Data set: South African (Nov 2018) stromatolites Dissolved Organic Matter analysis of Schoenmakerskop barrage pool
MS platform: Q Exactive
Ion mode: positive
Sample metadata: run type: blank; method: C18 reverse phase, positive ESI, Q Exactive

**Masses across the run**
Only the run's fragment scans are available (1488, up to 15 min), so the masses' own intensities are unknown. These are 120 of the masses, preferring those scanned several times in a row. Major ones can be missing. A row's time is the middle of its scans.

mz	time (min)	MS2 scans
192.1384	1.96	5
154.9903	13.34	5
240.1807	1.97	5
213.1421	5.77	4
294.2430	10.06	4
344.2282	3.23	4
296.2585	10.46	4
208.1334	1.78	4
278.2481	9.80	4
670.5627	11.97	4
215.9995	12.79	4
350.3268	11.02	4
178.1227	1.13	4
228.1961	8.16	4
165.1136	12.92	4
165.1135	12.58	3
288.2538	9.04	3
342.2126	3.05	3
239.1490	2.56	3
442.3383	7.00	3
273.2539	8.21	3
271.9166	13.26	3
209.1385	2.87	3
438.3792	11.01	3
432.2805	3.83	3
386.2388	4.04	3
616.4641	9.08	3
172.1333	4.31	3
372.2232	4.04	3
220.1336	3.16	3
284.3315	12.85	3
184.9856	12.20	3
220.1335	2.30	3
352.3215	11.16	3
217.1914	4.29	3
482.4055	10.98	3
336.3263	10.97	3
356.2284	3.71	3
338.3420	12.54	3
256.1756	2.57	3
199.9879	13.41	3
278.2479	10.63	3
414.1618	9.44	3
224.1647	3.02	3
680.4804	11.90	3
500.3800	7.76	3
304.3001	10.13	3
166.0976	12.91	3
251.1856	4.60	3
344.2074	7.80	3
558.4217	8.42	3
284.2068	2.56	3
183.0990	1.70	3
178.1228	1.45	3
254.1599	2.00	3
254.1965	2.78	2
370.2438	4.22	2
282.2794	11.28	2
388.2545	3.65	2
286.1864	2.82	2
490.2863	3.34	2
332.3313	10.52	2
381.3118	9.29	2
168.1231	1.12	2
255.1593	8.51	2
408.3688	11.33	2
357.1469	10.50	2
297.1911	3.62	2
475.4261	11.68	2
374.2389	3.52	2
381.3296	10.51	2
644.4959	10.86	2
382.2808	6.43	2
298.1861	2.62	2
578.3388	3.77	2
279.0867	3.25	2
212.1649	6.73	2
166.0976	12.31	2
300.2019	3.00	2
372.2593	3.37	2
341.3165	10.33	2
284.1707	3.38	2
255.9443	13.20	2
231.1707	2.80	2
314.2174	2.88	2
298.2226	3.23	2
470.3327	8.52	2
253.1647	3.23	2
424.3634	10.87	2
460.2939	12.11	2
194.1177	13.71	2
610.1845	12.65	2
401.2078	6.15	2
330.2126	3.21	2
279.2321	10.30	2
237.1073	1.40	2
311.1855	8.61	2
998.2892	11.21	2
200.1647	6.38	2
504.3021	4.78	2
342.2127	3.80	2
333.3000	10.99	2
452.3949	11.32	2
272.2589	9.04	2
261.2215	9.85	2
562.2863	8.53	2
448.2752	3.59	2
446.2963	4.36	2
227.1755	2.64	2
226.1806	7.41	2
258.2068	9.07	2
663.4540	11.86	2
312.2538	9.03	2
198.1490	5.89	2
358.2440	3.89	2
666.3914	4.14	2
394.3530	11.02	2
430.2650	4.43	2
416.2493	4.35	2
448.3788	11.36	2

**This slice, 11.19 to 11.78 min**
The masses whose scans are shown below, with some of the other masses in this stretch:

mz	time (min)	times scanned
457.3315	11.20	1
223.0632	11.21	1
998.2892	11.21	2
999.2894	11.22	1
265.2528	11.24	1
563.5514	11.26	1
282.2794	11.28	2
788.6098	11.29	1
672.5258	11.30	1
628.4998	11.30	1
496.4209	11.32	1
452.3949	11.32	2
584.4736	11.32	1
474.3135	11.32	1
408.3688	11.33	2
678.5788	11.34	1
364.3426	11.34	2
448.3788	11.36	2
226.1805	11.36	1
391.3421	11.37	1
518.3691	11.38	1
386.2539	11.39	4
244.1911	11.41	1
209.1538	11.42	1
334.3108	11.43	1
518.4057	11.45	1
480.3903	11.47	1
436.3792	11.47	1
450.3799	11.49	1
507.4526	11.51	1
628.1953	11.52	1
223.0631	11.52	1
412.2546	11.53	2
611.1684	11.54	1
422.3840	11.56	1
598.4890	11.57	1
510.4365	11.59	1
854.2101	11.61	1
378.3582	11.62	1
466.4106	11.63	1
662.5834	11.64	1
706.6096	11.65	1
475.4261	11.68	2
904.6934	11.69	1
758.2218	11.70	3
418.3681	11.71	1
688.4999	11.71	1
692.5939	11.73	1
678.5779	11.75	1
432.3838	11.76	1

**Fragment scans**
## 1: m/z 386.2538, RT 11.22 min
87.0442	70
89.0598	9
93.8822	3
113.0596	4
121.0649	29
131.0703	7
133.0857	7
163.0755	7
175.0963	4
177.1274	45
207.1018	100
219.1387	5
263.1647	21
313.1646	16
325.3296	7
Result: Likely Cc1cc(CCC(=O)OCCOCCOCCO)cc(C(C)(C)C)c1O (C20H32O6, [M+NH4]+). Likely class: Benzene and substituted derivatives.
Structure candidates for C20H32O6 [M+NH4]+, most likely first:
80% Cc1cc(CCC(=O)OCCOCCOCCO)cc(C(C)(C)C)c1O
20% not listed
Peak formulas, by exact mass:
313.1646: C16H25O6+ (piece *c1cc(CCC(=O)OCCOCCOCCO)cc(C)c1O)
207.1018: C12H15O3+
177.1274: C12H17O+ (piece *Cc1cc(C)c(O)c(C(C)(C)C)c1)
163.0755: C10H11O2+
133.0857: C6H13O3+ (piece *CCOCCOCCO)
131.0703: C6H11O3+
121.0649: C8H9O+
89.0598: C4H9O2+ (piece *CCOCCO)
87.0442: C4H7O2+

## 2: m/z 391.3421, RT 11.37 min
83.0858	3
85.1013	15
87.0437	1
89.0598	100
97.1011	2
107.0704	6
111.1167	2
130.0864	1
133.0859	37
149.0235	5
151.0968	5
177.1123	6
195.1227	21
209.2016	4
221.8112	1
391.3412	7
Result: The ion is C22H47O5+. Likely class: Organooxygen compounds.
Peak formulas, by exact mass:
391.3412: C22H47O5+ (precursor)
195.1227: C8H19O5+
151.0968: C6H15O4+
107.0704: C4H11O3+
85.1013: C6H13+

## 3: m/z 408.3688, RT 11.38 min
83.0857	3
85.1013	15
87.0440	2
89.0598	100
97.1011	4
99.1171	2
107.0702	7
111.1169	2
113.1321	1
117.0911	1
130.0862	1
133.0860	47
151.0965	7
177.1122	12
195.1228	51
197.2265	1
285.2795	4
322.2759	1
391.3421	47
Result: [M+NH4]+ of C22H46O5; a weak lead is 2-[2-[2-(2-tetradecoxyethoxy)ethoxy]ethoxy]ethanol, CCCCCCCCCCCCCCOCCOCCOCCOCCO or something close to it. Likely class: Organooxygen compounds.
Peak formulas, by exact mass:
391.3421: C22H47O5+ (NH3 lost)
195.1228: C8H19O5+
151.0965: C6H15O4+
107.0702: C4H11O3+
85.1013: C6H13+

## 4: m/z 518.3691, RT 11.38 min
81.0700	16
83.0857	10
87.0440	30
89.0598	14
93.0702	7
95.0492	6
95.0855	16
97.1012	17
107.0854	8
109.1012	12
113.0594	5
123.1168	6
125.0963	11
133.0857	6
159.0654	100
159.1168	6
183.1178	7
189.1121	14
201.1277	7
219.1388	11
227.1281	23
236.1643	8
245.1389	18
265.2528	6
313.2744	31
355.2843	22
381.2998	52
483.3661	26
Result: [M+NH4]+ of C27H48O8; a weak lead is 2,3-diacetyloxypropyl 12-acetyloxyoctadecanoate, CCCCCCC(CCCCCCCCCCC(=O)OCC(COC(C)=O)OC(C)=O)OC(C)=O or something close to it.
Structure candidates for C27H48O8 [M+NH4]+, most likely first:
23% 2,3-diacetyloxypropyl 12-acetyloxyoctadecanoate, CCCCCCC(CCCCCCCCCCC(=O)OCC(COC(C)=O)OC(C)=O)OC(C)=O
8% 2,3-diacetyloxypropyl 9-acetyloxyoctadecanoate, CCCCCCCCCC(CCCCCCCC(=O)OCC(COC(C)=O)OC(C)=O)OC(C)=O
8% 2,3-diacetyloxypropyl 10-acetyloxyoctadecanoate, CCCCCCCCC(CCCCCCCCC(=O)OCC(COC(C)=O)OC(C)=O)OC(C)=O
6% 1,3-diacetyloxypropan-2-yl 10-acetyloxyoctadecanoate, CCCCCCCCC(CCCCCCCCC(=O)OC(COC(C)=O)COC(C)=O)OC(C)=O
5% 1,3-diacetyloxypropan-2-yl 9-acetyloxyoctadecanoate, CCCCCCCCCC(CCCCCCCC(=O)OC(COC(C)=O)COC(C)=O)OC(C)=O
50% not listed
Peak formulas, by exact mass:
381.2998: C23H41O4+
355.2843: C21H39O4+
313.2744: C19H37O3+
265.2528: C18H33O+
245.1389: C12H21O5+
236.1643: C14H22NO2+
227.1281: C12H19O4+
219.1388: C14H19O2+
201.1277: C14H17O+
189.1121: C9H17O4+
183.1178: C14H15+
159.1168: C12H15+
159.0654: C7H11O4+
125.0963: C8H13O+
123.1168: C9H15+
113.0594: C6H9O2+
109.1012: C8H13+
107.0854: C8H11+
97.1012: C7H13+
95.0855: C7H11+
95.0492: C6H7O+
93.0702: C7H9+
87.0440: C4H7O2+
83.0857: C6H11+
81.0700: C6H9+

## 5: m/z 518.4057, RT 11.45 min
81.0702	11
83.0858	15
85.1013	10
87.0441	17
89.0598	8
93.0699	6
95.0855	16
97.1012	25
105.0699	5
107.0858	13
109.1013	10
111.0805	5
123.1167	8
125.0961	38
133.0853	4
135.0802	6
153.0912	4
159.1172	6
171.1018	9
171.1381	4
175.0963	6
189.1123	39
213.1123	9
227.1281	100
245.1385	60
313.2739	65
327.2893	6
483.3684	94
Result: Best ion formula, uncertain: C28H56NO7+.
Peak formulas, by exact mass:
483.3684: C28H51O6+ (H2O + NH3 lost)
327.2893: C20H39O3+
313.2739: C19H37O3+
245.1385: C12H21O5+
227.1281: C12H19O4+
213.1123: C11H17O4+
189.1123: C9H17O4+
175.0963: C8H15O4+
171.1381: C10H19O2+
171.1018: C9H15O3+
159.1172: C12H15+
135.0802: C9H11O+
125.0961: C8H13O+
123.1167: C9H15+
111.0805: C7H11O+
109.1013: C8H13+
107.0858: C8H11+
105.0699: C8H9+
97.1012: C7H13+
95.0855: C7H11+
93.0699: C7H9+
87.0441: C4H7O2+
85.1013: C6H13+
83.0858: C6H11+
81.0702: C6H9+

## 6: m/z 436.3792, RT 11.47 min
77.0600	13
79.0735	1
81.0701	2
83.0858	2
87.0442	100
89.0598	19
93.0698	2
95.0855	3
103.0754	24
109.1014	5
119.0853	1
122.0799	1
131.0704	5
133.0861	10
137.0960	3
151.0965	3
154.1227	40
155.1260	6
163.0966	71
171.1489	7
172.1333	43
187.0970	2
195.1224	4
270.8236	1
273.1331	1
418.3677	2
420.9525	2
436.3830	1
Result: Likely formula C27H49NO3 ([M+H]+, ion C27H50NO3+). Likely class: Carboxylic acids and derivatives.
Peak formulas, by exact mass:
436.3830: C27H50NO3+ (precursor)
172.1333: C9H18NO2+
154.1227: C9H16NO+
131.0704: C6H11O3+
109.1014: C8H13+
103.0754: C5H11O2+
87.0442: C4H7O2+
77.0600: C3H9O2+

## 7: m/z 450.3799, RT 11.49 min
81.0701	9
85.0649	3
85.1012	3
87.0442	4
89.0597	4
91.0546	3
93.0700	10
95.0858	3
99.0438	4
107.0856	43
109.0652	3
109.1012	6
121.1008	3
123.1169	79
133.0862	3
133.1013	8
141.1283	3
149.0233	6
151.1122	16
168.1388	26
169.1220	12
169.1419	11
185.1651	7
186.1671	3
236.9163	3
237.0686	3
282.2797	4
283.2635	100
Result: The ion is C24H52NO6+. Likely class: Fatty Acyls.
Peak formulas, by exact mass:
169.1220: C10H17O2+
168.1388: C10H18NO+
151.1122: C10H15O+
133.1013: C10H13+
123.1169: C9H15+
109.1012: C8H13+
107.0856: C8H11+
99.0438: C5H7O2+
93.0700: C7H9+
81.0701: C6H9+

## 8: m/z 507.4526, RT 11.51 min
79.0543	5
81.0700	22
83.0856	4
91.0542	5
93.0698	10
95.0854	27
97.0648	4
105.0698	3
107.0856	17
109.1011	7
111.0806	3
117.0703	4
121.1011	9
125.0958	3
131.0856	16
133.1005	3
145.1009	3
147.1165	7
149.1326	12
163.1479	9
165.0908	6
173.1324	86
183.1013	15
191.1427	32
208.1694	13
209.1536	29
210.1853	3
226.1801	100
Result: Best ion formula, uncertain: C31H59N2O3+. Another ion of the same compound would help confirm this.
Peak formulas, by exact mass:
226.1801: C13H24NO2+
209.1536: C13H21O2+
208.1694: C13H22NO+
191.1427: C13H19O+
183.1013: C10H15O3+
173.1324: C13H17+
165.0908: C10H13O2+
163.1479: C12H19+
149.1326: C11H17+
147.1165: C11H15+
131.0856: C10H11+
121.1011: C9H13+
109.1011: C8H13+
107.0856: C8H11+
95.0854: C7H11+
93.0698: C7H9+
91.0542: C7H7+
83.0856: C6H11+
81.0700: C6H9+
79.0543: C6H7+

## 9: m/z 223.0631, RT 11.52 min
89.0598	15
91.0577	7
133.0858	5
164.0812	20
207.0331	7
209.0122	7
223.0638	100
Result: Reads as siloxane background ion. A better scan would help confirm this.

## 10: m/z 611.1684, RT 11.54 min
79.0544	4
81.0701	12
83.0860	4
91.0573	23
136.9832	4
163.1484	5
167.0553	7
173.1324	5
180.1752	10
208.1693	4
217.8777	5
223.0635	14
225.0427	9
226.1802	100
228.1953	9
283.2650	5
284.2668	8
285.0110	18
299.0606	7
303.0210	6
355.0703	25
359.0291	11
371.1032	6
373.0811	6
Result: Reads as siloxane background ion. A better scan would help confirm this.

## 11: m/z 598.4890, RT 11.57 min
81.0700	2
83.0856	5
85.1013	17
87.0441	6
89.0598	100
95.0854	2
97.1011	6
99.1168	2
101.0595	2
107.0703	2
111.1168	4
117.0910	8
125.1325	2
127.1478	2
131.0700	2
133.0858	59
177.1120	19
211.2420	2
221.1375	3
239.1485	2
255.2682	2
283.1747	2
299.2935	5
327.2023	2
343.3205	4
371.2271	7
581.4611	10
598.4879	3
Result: [M+NH4]+ of C31H64O9; a weak lead is CCCCCCCCCCCCCCCOCCOCCOCCOCCOCCOCCOCCOCCO or something close to it. Likely class: Organooxygen compounds.
Peak formulas, by exact mass:
598.4879: C31H68NO9+ (precursor)
581.4611: C31H65O9+ (NH3 lost)
371.2271: C16H35O9+
299.2935: C19H39O2+
117.0910: C6H13O2+
111.1168: C8H15+
97.1011: C7H13+
87.0441: C4H7O2+
85.1013: C6H13+
83.0856: C6H11+

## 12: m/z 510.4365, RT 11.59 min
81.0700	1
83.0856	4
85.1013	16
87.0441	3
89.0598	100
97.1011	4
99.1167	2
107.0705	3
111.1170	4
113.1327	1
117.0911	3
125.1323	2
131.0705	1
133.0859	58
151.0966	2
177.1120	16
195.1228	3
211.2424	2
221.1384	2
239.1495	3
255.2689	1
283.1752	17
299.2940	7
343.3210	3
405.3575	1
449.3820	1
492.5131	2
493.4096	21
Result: [M+NH4]+ of C27H56O7; a weak lead is CCCCCCCCCCCCCCCOCCOCCOCCOCCOCCOCCO or something close to it. Likely class: Organooxygen compounds.
Peak formulas, by exact mass:
493.4096: C27H57O7+ (NH3 lost)
283.1752: C12H27O7+
97.1011: C7H13+
85.1013: C6H13+
83.0856: C6H11+

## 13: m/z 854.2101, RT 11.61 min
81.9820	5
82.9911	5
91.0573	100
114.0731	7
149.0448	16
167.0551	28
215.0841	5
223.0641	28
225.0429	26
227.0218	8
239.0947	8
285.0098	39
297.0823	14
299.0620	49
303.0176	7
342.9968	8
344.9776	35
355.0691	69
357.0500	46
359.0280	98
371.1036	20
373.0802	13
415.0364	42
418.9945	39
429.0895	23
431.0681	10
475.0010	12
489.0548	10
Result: Reads as siloxane background ion.

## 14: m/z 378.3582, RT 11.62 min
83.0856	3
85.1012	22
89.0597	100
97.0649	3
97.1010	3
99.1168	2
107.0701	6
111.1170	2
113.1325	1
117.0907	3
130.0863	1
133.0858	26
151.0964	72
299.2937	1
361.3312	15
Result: [M+NH4]+ of C21H44O4; a weak lead is 2-[2-(2-pentadecoxyethoxy)ethoxy]ethanol, CCCCCCCCCCCCCCCOCCOCCOCCO or something close to it. Likely class: Organooxygen compounds.
Peak formulas, by exact mass:
361.3312: C21H45O4+ (NH3 lost)
151.0964: C6H15O4+
107.0701: C4H11O3+
85.1012: C6H13+

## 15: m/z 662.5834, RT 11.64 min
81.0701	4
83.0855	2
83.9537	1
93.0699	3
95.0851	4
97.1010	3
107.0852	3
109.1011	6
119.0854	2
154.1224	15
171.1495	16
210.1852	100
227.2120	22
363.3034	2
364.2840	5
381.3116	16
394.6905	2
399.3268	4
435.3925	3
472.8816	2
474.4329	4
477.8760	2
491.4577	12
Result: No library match. Candidate ion formulas, none certain: C40H76N3O4+, score 0.21. Fragments with one fitting formula: 171.1495 C9H19N2O+, 154.1224 C9H16NO+, 109.1011 C8H13+.

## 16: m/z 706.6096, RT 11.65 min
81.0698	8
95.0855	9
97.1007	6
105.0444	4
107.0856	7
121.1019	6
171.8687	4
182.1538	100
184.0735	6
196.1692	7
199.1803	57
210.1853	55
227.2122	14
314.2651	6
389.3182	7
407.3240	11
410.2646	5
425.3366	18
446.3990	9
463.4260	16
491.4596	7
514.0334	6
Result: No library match. Candidate ion formulas, none certain: C42H80N3O5+, score 0.48. Fragments with one fitting formula: 107.0856 C8H11+, 97.1007 C7H13+, 95.0855 C7H11+, 81.0698 C6H9+.

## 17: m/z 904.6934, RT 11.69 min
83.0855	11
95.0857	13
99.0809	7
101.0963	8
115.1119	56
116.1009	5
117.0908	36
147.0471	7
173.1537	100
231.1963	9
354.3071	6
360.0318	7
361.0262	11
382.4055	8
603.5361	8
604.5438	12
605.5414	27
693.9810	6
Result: Best ion formula, uncertain: C46H98NO15+.
Structure candidates for C46H94O15 [M+NH4]+, most likely first:
17% CCCCOCC(C)OCC(C)OCC(C)OCC(C)OCC(C)OCC(C)OCC(C)OCC(C)OCC(C)OCC(C)OCC(C)OCC(C)OCC(C)OCC(C)O
13% CCCCOC(C)COC(C)COC(C)COC(C)COC(C)COC(C)COC(C)COC(C)COC(C)COC(C)COC(C)COC(C)COC(C)COC(C)CO
70% not listed
Peak formulas, by exact mass:
382.4055: C25H52NO+
231.1963: C13H27O3+
173.1537: C10H21O2+
117.0908: C6H13O2+
115.1119: C7H15O+
101.0963: C6H13O+
99.0809: C6H11O+
95.0857: C7H11+
83.0855: C6H11+

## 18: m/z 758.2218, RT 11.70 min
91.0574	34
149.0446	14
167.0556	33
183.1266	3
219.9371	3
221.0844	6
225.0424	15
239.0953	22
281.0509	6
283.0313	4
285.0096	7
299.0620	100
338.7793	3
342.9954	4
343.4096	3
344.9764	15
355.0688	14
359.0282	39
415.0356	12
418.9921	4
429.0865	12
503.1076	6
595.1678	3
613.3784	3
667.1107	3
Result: Reads as siloxane background ion.

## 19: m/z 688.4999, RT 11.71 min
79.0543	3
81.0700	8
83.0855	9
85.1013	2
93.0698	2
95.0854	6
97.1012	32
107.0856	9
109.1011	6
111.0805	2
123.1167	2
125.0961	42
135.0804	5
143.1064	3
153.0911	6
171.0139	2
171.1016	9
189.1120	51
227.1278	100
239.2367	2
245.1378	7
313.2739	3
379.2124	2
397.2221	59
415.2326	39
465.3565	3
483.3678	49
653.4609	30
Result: Best ion formula, uncertain: C37H70NO10+.
Peak formulas, by exact mass:
653.4609: C37H65O9+ (H2O + NH3 lost)
483.3678: C28H51O6+
415.2326: C21H35O8+
245.1378: C12H21O5+
227.1278: C12H19O4+
189.1120: C9H17O4+
171.1016: C9H15O3+
153.0911: C9H13O2+
135.0804: C9H11O+
125.0961: C8H13O+
109.1011: C8H13+
107.0856: C8H11+
97.1012: C7H13+
95.0854: C7H11+
83.0855: C6H11+
81.0700: C6H9+

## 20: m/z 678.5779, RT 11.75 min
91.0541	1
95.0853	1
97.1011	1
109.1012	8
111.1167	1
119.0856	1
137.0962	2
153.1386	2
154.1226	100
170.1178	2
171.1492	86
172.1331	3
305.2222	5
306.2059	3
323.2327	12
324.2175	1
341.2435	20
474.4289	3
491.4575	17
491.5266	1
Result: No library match. Candidate ion formulas, none certain: C40H76N3O5+, score 0.23. Fragments with one fitting formula: 171.1492 C9H19N2O+, 154.1226 C9H16NO+, 109.1012 C8H13+.

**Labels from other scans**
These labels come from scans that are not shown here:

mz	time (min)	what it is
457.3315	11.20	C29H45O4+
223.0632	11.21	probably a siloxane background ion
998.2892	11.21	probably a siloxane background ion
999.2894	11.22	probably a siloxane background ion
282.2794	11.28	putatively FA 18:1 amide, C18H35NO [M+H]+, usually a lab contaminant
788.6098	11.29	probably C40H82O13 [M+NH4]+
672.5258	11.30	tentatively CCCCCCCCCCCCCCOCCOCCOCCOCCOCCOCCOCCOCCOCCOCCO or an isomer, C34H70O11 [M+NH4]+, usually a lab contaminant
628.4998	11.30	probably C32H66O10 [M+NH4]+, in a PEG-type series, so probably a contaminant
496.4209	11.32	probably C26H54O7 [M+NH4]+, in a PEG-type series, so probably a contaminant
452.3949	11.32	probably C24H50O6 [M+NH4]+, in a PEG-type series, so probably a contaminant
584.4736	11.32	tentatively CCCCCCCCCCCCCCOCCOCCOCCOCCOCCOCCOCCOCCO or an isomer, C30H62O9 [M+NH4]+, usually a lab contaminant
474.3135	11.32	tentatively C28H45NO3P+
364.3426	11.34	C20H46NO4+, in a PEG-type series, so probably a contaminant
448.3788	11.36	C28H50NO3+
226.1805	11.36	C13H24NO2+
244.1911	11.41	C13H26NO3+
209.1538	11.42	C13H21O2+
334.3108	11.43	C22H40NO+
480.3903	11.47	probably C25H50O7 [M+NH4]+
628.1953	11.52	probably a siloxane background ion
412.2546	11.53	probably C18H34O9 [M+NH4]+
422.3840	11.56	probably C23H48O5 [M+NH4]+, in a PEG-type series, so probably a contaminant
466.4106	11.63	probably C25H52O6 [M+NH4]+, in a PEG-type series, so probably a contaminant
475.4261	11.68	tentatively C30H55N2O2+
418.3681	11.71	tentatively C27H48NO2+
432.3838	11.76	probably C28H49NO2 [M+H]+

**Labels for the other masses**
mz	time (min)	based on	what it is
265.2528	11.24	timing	probably [M+H-NH3]+ of the molecule that gives 282.2794 (putatively FA 18:1 amide), usually a lab contaminant
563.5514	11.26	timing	probably [2M+H]+ of the molecule that gives 282.2794 (putatively FA 18:1 amide), usually a lab contaminant
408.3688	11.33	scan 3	tentatively 2-[2-[2-(2-tetradecoxyethoxy)ethoxy]ethoxy]ethanol or an isomer, C22H46O5 [M+NH4]+, usually a lab contaminant
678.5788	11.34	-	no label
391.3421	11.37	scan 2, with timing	probably [M+H]+ of the molecule that gives 408.3688 (C22H46O5), usually a lab contaminant
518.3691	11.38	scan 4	tentatively 2,3-diacetyloxypropyl 12-acetyloxyoctadecanoate or an isomer, C27H48O8 [M+NH4]+
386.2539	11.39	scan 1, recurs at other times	likely Cc1cc(CCC(=O)OCCOCCOCCO)cc(C(C)(C)C)c1O, C20H32O6 [M+NH4]+, usually a lab contaminant (perhaps background, or a peak's tail)
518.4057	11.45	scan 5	tentatively C28H56NO7+
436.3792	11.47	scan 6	probably C27H49NO3 [M+H]+
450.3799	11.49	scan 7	C24H52NO6+
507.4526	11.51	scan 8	tentatively C31H59N2O3+
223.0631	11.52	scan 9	probably a siloxane background ion
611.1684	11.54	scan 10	probably a siloxane background ion
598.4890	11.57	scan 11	tentatively CCCCCCCCCCCCCCCOCCOCCOCCOCCOCCOCCOCCOCCO or an isomer, C31H64O9 [M+NH4]+, usually a lab contaminant
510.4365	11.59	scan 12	tentatively CCCCCCCCCCCCCCCOCCOCCOCCOCCOCCOCCO or an isomer, C27H56O7 [M+NH4]+, usually a lab contaminant
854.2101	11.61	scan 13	probably a siloxane background ion
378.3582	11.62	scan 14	tentatively 2-[2-(2-pentadecoxyethoxy)ethoxy]ethanol or an isomer, C21H44O4 [M+NH4]+, usually a lab contaminant
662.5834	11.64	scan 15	no label
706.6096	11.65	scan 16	no label
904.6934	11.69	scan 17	tentatively C46H98NO15+
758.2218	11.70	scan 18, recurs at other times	probably a siloxane background ion (perhaps background, or a peak's tail)
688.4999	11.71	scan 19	tentatively C37H70NO10+
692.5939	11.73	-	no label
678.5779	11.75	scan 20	no label

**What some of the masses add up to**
- At 11.28 min, 3 masses probably come from one molecule, putatively FA 18:1 amide (C18H35NO), usually a lab contaminant: 282.2794 [M+H]+, 563.5514 [2M+H]+ and 265.2528 [M+H-NH3]+.
- At 11.33 min, 2 masses probably come from one molecule, tentatively 2-[2-[2-(2-tetradecoxyethoxy)ethoxy]ethoxy]ethanol or an isomer (C22H46O5), usually a lab contaminant: 408.3688 [M+NH4]+ and 391.3421 [M+H]+.